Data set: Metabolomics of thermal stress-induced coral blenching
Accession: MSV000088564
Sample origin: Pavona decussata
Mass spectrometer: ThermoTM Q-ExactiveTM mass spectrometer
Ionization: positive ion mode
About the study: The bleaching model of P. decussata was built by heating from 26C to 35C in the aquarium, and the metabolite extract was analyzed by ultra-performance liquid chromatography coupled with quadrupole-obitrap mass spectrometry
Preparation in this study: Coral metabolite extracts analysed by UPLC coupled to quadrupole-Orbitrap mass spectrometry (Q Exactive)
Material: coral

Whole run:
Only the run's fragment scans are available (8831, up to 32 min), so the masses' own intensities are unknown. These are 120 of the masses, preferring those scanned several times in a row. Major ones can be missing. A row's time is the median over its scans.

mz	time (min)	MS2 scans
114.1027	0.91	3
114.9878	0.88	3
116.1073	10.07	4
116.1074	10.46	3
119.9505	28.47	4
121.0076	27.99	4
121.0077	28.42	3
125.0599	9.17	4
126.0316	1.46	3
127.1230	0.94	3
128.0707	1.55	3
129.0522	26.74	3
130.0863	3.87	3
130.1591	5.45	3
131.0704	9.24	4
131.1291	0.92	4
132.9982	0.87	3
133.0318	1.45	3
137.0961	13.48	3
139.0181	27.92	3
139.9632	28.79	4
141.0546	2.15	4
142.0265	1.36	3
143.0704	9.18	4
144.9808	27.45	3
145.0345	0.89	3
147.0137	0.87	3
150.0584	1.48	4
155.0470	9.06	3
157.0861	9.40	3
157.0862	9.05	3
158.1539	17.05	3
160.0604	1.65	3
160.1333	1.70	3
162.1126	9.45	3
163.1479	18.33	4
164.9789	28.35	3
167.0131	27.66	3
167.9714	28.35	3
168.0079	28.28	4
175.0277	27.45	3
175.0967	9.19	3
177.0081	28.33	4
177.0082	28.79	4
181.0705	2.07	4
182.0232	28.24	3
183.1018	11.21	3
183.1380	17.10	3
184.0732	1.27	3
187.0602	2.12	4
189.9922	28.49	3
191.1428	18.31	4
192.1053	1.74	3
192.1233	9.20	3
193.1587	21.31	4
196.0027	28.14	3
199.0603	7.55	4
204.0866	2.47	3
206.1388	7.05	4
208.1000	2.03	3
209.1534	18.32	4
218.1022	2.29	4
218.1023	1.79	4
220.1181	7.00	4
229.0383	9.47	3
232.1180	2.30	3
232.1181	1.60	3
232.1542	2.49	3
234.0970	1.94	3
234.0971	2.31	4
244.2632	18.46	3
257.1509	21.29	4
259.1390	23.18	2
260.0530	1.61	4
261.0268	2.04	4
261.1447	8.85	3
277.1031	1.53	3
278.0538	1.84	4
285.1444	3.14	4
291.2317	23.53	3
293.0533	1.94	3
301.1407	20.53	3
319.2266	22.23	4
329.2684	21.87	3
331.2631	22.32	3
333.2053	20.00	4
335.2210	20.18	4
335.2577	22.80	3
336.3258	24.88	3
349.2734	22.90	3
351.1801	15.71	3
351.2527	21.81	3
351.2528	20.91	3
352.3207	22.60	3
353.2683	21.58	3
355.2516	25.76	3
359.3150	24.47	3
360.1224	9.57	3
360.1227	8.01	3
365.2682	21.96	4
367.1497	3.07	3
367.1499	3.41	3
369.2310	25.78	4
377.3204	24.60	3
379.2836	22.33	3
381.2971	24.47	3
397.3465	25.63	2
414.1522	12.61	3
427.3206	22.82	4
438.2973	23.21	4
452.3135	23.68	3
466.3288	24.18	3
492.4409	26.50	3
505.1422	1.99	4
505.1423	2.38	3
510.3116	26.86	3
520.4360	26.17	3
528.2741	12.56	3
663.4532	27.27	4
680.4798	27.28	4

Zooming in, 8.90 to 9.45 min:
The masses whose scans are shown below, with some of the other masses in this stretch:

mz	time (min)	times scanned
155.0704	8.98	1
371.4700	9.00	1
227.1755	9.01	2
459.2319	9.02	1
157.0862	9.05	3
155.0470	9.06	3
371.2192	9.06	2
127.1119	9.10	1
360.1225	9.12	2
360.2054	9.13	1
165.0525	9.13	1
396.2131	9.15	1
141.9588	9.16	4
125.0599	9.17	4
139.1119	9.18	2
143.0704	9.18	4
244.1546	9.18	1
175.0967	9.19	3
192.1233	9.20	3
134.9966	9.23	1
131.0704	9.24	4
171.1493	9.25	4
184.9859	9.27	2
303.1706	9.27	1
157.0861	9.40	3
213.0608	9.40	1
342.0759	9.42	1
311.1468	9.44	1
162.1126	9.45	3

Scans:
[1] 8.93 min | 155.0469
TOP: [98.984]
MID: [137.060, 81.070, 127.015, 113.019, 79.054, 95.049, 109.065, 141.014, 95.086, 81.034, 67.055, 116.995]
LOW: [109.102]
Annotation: [M+H]+ of C4H11O4P, probably Diethyl hydrogen phosphate, CCOP(=O)(O)OCC. Confidence 0.81. Likely class: Organic phosphoric acids and derivatives.
Chance of each structure for C4H11O4P [M+H]+:
- Diethyl hydrogen phosphate, CCOP(=O)(O)OCC (81%)
- something else (19%)
Peak assignments:
- 98.984 H4O4P+ (loss of C4H8)
- 127.015 C2H8O4P+ (loss of C2H4)

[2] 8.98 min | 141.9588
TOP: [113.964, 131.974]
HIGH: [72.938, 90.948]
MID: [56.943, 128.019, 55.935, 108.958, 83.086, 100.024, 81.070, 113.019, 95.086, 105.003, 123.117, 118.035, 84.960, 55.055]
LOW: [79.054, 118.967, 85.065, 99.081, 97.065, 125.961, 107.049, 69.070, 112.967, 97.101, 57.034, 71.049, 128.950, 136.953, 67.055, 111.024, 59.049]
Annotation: Probably not a sample metabolite as such: iron adduct ion, FeC3H4NO2+. Confidence 0.93.

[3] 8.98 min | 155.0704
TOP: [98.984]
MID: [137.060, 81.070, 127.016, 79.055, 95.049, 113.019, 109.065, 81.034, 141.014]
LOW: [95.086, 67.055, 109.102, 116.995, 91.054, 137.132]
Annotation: Ion formula C8H11O3+; adduct and structure open. Some main peaks are unassigned, so the spectrum may be mixed.

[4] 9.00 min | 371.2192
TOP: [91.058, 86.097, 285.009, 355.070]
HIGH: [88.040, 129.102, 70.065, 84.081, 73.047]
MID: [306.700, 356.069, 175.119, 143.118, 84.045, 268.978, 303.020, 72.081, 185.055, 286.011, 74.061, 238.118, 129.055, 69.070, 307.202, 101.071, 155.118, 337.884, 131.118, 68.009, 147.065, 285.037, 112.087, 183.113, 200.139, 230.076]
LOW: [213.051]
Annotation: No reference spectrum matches. No confident formula. Low-mass fragments fit 155.118 C8H15N2O+, 143.118 C7H15N2O+, 131.118 C6H15N2O+, 129.102 C6H13N2O+, 129.055 C6H9O3+, 112.087 C5H10N3+, 101.071 C4H9N2O+, 88.040 C3H6NO2+, 86.097 C5H12N+, 84.081 C5H10N+, 84.045 C4H6NO+, 74.061 C3H8NO+, 72.081 C4H10N+, 70.065 C4H8N+, 69.070 C5H9+.

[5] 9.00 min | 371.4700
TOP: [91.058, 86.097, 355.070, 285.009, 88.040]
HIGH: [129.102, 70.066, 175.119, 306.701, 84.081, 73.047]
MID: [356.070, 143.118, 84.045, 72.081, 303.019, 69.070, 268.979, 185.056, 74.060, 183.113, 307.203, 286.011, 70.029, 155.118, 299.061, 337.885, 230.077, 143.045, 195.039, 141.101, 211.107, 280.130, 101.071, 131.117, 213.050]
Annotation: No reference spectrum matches. No confident formula. Low-mass fragments fit 155.118 C8H15N2O+, 143.045 C5H7N2O3+, 129.102 C6H13N2O+, 101.071 C4H9N2O+, 88.040 C3H6NO2+, 86.097 C5H12N+, 84.081 C5H10N+, 84.045 C4H6NO+, 74.060 C3H8NO+, 72.081 C4H10N+, 70.066 C4H8N+, 70.029 C3H4NO+, 69.070 C5H9+.

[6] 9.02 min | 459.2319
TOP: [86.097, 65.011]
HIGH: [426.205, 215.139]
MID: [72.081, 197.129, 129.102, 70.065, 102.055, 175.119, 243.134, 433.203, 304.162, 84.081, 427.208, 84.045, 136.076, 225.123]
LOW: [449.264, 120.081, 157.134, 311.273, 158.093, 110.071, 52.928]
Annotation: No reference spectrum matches. No confident formula. Low-mass fragments fit 136.076 C8H10NO+, 129.102 C6H13N2O+, 102.055 C4H8NO2+, 86.097 C5H12N+, 84.081 C5H10N+, 84.045 C4H6NO+, 72.081 C4H10N+, 70.065 C4H8N+.

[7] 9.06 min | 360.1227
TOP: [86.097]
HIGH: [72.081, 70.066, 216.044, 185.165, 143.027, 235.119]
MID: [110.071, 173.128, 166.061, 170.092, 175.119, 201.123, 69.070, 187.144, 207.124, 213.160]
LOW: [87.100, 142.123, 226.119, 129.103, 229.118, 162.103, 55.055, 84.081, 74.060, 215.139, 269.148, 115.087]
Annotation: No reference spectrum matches. Candidate ion formulas, none certain: C14H22N3O6S+ 0.12. Low-mass fragments fit 173.128 C8H17N2O2+, 170.092 C7H12N3O2+, 110.071 C5H8N3+, 86.097 C5H12N+, 72.081 C4H10N+, 70.066 C4H8N+, 69.070 C5H9+.

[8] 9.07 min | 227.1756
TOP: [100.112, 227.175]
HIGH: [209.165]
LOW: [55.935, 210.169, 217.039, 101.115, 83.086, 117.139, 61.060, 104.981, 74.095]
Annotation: Tentatively 1,8-diazacyclotetradecane-2,7-dione, O=C1CCCCC(=O)NCCCCCCN1 (C12H22N2O2, [M+H]+). Confidence 0.63.
Chance of each structure for C12H22N2O2 [M+H]+:
- 1,8-diazacyclotetradecane-2,7-dione, O=C1CCCCC(=O)NCCCCCCN1 (63%)
- something else (37%)
Peak assignments:
- 100.112 C6H14N+
- 209.165 C12H21N2O+ (loss of H2O)
- 227.175 C12H23N2O2+ (precursor)

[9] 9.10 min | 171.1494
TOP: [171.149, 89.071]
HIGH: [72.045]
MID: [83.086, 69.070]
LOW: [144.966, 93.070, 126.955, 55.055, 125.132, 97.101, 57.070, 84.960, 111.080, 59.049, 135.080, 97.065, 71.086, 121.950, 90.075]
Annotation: Tentatively 3-Cyclohexyl-1,1-dimethylurea, CN(C)C(=O)NC1CCCCC1 (C9H18N2O, [M+H]+). Confidence 0.61.
Chance of each structure for C9H18N2O [M+H]+:
- 3-Cyclohexyl-1,1-dimethylurea, CN(C)C(=O)NC1CCCCC1 (61%)
- something else (39%)
Peak assignments:
- 55.055 C4H7+
- 69.070 C5H9+
- 72.045 C3H6NO+ (loss of C6H13N)
- 83.086 C6H11+ (loss of C3H8N2O)
- 89.071 C3H9N2O+ (loss of C6H10)
- 93.070 C7H9+
- 97.101 C7H13+ (loss of C2H6N2O)
- 171.149 C9H19N2O+ (precursor)

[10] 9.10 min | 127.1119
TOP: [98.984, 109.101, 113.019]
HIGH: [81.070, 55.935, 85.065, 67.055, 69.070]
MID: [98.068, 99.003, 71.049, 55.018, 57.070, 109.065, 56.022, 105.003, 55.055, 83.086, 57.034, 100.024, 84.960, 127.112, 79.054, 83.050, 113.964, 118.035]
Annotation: Likely formula C8H14O ([M+H]+, ion C8H15O+).

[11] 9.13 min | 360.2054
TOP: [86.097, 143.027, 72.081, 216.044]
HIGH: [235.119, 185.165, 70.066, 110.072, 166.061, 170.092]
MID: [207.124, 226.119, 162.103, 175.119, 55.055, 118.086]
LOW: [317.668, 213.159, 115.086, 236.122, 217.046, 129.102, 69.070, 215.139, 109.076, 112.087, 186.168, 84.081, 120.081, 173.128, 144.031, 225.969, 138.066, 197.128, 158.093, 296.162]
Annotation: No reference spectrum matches. No confident formula. Low-mass fragments fit 170.092 C7H12N3O2+, 162.103 C9H12N3+, 118.086 C5H12NO2+, 110.072 C5H8N3+, 86.097 C5H12N+, 72.081 C4H10N+, 70.066 C4H8N+, 55.055 C4H7+.

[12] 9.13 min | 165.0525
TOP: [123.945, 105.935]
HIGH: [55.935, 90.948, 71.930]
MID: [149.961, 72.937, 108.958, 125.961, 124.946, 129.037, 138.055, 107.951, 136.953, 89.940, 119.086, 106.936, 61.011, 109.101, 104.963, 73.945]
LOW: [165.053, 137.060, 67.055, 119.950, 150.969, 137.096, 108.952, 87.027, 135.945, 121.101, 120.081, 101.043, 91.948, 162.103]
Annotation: Ion formula C7H10NaO3+; adduct and structure open. Another ion of the same compound would help confirm this. Some main peaks are unassigned, so the spectrum may be mixed.

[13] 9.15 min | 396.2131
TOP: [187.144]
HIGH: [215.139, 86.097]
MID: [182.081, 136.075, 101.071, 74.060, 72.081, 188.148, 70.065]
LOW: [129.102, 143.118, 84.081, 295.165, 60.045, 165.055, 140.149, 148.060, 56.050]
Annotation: Likely formula C19H29N3O6 ([M+H]+, ion C19H30N3O6+). Confidence 0.99.
Chance of each structure for C19H29N3O6 [M+H]+:
- Thr-Leu-Tyr, CC(C)CC(NC(=O)C(N)C(C)O)C(=O)NC(Cc1ccc(O)cc1)C(=O)O (27%)
- Thr-Ile-Tyr, CCC(C)C(NC(=O)C(N)C(C)O)C(=O)NC(Cc1ccc(O)cc1)C(=O)O (11%)
- something else (62%)
Peak assignments:
- 70.065 C4H8N+
- 72.081 C4H10N+
- 74.060 C3H8NO+
- 86.097 C5H12N+
- 101.071 C4H9N2O+
- 136.075 C8H10NO+
- 182.081 C9H12NO3+
- 187.144 C9H19N2O2+
- 215.139 C10H19N2O3+

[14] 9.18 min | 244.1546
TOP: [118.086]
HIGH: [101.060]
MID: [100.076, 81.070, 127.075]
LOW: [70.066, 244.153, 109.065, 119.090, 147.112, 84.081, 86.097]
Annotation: Best ion formula, uncertain: C12H22NO4+. This spectrum alone may not be enough to confirm it. Confidence 0.54.
Peak assignments:
- 70.066 C4H8N+
- 81.070 C6H9+
- 100.076 C5H10NO+
- 101.060 C5H9O2+
- 118.086 C5H12NO2+
- 127.075 C7H11O2+
- 244.153 C12H22NO4+ (precursor)

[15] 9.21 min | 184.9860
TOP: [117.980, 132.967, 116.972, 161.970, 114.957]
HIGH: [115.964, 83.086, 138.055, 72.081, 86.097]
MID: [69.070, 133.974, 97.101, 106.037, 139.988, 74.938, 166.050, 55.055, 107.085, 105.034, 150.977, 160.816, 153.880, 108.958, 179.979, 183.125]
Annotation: Likely inorganic or metal-containing ion. Confidence 0.80.

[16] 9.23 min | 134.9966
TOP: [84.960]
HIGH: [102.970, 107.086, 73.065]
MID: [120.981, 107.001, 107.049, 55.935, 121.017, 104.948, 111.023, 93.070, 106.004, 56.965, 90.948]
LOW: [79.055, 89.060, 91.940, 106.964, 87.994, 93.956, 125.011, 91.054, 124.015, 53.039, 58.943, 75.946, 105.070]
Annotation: Likely metal adduct ion. Confidence 0.83.

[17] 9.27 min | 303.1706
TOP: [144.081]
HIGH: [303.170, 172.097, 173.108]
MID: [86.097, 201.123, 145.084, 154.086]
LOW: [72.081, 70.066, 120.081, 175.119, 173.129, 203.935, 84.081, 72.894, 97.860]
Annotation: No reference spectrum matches. Candidate ion formulas, none certain: C17H23N2O3+ 0.87. If right, neutral C17H22N2O3, [M+H]+. Assuming C17H23N2O3+: assigned ions: 201.123 C9H17N2O3+, 173.108 C11H13N2+, 172.097 C8H14NO3+, 154.086 C8H12NO2+, 144.081 C10H10N+, 86.097 C5H12N+.

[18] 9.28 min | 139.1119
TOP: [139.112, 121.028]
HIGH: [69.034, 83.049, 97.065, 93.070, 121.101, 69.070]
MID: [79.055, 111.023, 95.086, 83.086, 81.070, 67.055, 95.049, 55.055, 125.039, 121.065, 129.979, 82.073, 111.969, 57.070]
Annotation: Ion formula C9H15O+; adduct and structure open. Confidence 1.00.
Peak assignments:
- 55.055 C4H7+ (loss of C5H8O)
- 57.070 C4H9+ (loss of C5H6O)
- 67.055 C5H7+ (loss of C4H8O)
- 69.034 C4H5O+ (loss of C5H10)
- 69.070 C5H9+ (loss of C4H6O)
- 79.055 C6H7+ (loss of C3H8O)
- 81.070 C6H9+ (loss of C3H6O)
- 83.049 C5H7O+ (loss of C4H8)
- 83.086 C6H11+ (loss of C3H4O)
- 93.070 C7H9+ (loss of C2H6O)
- 95.049 C6H7O+ (loss of C3H8)
- 95.086 C7H11+ (loss of C2H4O)
- 97.065 C6H9O+ (loss of C3H6)
- 121.101 C9H13+ (loss of H2O)
- 139.112 C9H15O+ (precursor)

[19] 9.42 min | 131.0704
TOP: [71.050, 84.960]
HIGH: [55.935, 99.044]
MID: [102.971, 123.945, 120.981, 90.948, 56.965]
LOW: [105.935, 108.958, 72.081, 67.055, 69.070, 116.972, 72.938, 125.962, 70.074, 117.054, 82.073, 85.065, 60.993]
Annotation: Best ion formula, uncertain: C6H11O3+. Confidence 0.61.
Chance of each structure for C6H10O3 [M+H]+:
- methyl 5-oxopentanoate, COC(=O)CCCC=O (12%)
- Methyl levulinate, COC(=O)CCC(C)=O (9%)
- 6-methoxyoxan-2-one, COC1CCCC(=O)O1 (4%)
- something else (75%)
Peak assignments:
- 71.050 C4H7O+ (loss of C2H4O2)
- 99.044 C5H7O2+ (loss of CH4O)

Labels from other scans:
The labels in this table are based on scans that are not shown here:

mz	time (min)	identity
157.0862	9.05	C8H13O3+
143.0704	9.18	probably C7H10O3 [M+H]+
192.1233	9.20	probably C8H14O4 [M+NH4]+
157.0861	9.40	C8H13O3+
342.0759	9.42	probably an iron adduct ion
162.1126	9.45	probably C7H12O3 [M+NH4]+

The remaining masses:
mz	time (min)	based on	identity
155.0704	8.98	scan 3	probably C8H11O3+ (the spectrum may be mixed)
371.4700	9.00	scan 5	unknown
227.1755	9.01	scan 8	tentatively 1,8-diazacyclotetradecane-2,7-dione, C12H22N2O2 [M+H]+, usually a lab contaminant
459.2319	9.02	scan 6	unknown
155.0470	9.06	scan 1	likely Diethyl hydrogen phosphate, C4H11O4P [M+H]+, usually a lab contaminant
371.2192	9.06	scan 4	unknown
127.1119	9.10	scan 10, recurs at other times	probably C8H14O [M+H]+ (perhaps background, or a peak's tail)
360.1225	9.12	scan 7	unknown
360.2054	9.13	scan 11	unknown
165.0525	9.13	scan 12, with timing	probably [M+Na]+ of the molecule that gives 143.0704 (C7H10O3)
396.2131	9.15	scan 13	probably C19H29N3O6 [M+H]+
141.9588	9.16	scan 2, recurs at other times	probably an iron adduct ion (perhaps background, or a peak's tail)
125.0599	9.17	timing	probably [M+H-H2O]+ of the molecule that gives 143.0704 (C7H10O3)
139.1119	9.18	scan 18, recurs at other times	C9H15O+ (perhaps background, or a peak's tail)
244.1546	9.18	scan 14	tentatively C12H22NO4+
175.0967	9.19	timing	probably [M+H]+ of the molecule that gives 192.1233 (C8H14O4)
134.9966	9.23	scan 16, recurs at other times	probably a metal adduct ion (perhaps background, or a peak's tail)
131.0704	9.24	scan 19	tentatively C6H11O3+
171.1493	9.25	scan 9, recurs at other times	tentatively 3-Cyclohexyl-1,1-dimethylurea, C9H18N2O [M+H]+ (perhaps background, or a peak's tail)
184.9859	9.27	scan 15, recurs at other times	probably an inorganic or metal-containing ion (perhaps background, or a peak's tail)
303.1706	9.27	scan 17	unknown
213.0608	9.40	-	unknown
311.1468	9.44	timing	probably [2M+Na]+ of the molecule that gives 162.1126 (C7H12O3)

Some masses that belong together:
- At 9.18 min, 3 masses probably come from one molecule, C7H10O3: 143.0704 [M+H]+, 165.0525 [M+Na]+ and 125.0599 [M+H-H2O]+.
- At 9.20 min, 2 masses probably come from one molecule, C8H14O4: 192.1233 [M+NH4]+ and 175.0967 [M+H]+.
- At 9.45 min, 2 masses probably come from one molecule, C7H12O3: 162.1126 [M+NH4]+ and 311.1468 [2M+Na]+.